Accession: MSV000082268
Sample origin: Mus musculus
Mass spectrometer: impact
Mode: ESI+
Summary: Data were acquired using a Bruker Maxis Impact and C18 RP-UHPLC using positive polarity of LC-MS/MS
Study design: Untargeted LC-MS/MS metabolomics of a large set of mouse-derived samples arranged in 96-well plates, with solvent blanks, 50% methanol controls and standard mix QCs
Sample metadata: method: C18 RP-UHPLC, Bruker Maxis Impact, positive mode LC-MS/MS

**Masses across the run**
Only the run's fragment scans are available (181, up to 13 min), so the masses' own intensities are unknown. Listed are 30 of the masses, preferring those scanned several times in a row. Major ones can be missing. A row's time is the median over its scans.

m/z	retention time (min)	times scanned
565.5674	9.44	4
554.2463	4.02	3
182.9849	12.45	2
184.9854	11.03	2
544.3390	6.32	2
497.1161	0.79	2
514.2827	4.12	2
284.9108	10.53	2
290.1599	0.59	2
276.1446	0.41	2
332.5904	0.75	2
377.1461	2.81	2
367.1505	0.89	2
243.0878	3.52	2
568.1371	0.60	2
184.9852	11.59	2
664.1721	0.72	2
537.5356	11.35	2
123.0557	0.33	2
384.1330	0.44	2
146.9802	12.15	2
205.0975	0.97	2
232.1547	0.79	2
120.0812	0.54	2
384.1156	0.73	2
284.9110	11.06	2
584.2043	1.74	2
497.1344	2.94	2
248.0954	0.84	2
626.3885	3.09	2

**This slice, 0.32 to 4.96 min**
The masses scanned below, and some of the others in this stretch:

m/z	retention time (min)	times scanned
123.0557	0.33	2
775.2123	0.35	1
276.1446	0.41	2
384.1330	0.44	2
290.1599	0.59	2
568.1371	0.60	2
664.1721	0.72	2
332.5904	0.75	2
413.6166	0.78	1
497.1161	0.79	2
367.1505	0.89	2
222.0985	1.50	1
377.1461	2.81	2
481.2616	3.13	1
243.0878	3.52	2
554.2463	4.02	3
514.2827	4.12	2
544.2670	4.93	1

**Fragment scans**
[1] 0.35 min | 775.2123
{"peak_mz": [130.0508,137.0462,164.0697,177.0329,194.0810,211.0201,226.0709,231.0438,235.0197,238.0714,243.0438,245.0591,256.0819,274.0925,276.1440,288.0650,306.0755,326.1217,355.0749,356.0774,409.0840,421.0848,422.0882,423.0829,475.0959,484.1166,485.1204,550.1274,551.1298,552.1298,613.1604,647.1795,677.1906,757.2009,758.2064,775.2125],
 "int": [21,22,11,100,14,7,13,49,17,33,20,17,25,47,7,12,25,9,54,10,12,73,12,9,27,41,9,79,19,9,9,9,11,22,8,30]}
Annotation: Ion formula probably C26H43N6O17S2+. Confidence 0.59.
Peak assignments: 775.2125 C26H43N6O17S2+ (precursor) | 757.2009 C26H41N6O16S2+ (loss of H2O) | 276.1440 C12H22NO6+ | 226.0709 C10H12NO5+ | 194.0810 C10H12NO3+ | 177.0329 C5H9N2O3S+ | 130.0508 C5H8NO3+
Structure candidates for C26H42N6O17S2 [M+H]+, most likely first: NC(CCC(=O)NC(CSSCC(NC(=O)CCC(NCC(=O)C(O)C(O)C(O)CO)C(=O)O)C(=O)NCC(=O)O)C(=O)NCC(=O)O)C(=O)O (in silico), p=17% | none of these, p=83%

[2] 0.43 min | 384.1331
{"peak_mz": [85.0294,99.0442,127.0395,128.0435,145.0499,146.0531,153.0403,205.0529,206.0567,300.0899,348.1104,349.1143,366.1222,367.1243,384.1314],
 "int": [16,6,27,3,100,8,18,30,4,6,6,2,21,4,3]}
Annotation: Neutral losses: H2O to 366.1222. By mass alone: 127.0395 C6H7O3+, 85.0294 C4H5O2+.

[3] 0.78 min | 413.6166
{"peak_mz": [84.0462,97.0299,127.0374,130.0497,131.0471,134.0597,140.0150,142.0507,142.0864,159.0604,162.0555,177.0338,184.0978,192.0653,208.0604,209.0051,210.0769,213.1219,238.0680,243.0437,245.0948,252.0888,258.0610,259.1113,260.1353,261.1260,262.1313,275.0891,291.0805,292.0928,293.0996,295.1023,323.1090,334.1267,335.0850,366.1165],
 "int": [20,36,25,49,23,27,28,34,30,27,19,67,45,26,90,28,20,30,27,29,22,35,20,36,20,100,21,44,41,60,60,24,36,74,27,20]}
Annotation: By mass alone: 142.0507 C6H8NO3+, 130.0497 C5H8NO3+.

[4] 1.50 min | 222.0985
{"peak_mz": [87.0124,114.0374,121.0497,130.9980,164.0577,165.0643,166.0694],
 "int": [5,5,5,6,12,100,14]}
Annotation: [M+H]+ of C9H11N5O2; probably Isosepiapterin, CCC(=O)C1=Nc2c([nH]c(N)nc2=O)NC1 or a near isomer. Confidence 0.72. Likely class: Pteridines and derivatives.
Peak assignments: 165.0643 C6H7N5O+• | 164.0577 C6H6N5O+ (loss of C3H6O)
Structure candidates, most likely first: Isosepiapterin, CCC(=O)C1=Nc2c([nH]c(N)nc2=O)NC1 as [M+H]+, p=49% | Dihydrobiopterin, CC(O)C(O)C1=Nc2c([nH]c(N)nc2=O)NC1 as [M+H-H2O]+, p=10% | none of these, p=41%

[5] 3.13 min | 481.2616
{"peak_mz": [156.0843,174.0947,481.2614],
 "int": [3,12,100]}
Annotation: Ion formula probably C20H42NaO11+. This ion alone may not settle the call.

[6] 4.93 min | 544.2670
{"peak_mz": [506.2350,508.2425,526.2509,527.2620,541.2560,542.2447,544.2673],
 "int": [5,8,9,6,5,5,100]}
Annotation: Ion formula probably C31H39NNaO6+.

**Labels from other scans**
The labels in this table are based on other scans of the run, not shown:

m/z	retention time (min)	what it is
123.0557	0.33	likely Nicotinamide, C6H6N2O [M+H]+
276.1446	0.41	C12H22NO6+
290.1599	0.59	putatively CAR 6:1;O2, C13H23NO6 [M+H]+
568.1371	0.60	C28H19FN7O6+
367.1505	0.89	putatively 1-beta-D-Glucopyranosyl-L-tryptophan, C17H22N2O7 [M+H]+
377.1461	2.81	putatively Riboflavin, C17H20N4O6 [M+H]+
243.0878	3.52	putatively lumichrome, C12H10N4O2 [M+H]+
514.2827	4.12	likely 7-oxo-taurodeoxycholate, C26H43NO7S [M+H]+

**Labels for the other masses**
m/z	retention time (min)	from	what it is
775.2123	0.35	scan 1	tentatively C26H43N6O17S2+
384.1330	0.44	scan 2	no label
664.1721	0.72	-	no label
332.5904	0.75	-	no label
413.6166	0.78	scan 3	no label
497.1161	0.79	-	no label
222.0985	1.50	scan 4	likely Isosepiapterin or an isomer, C9H11N5O2 [M+H]+
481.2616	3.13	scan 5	tentatively C20H42NaO11+
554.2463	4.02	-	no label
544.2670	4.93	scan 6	tentatively C31H39NNaO6+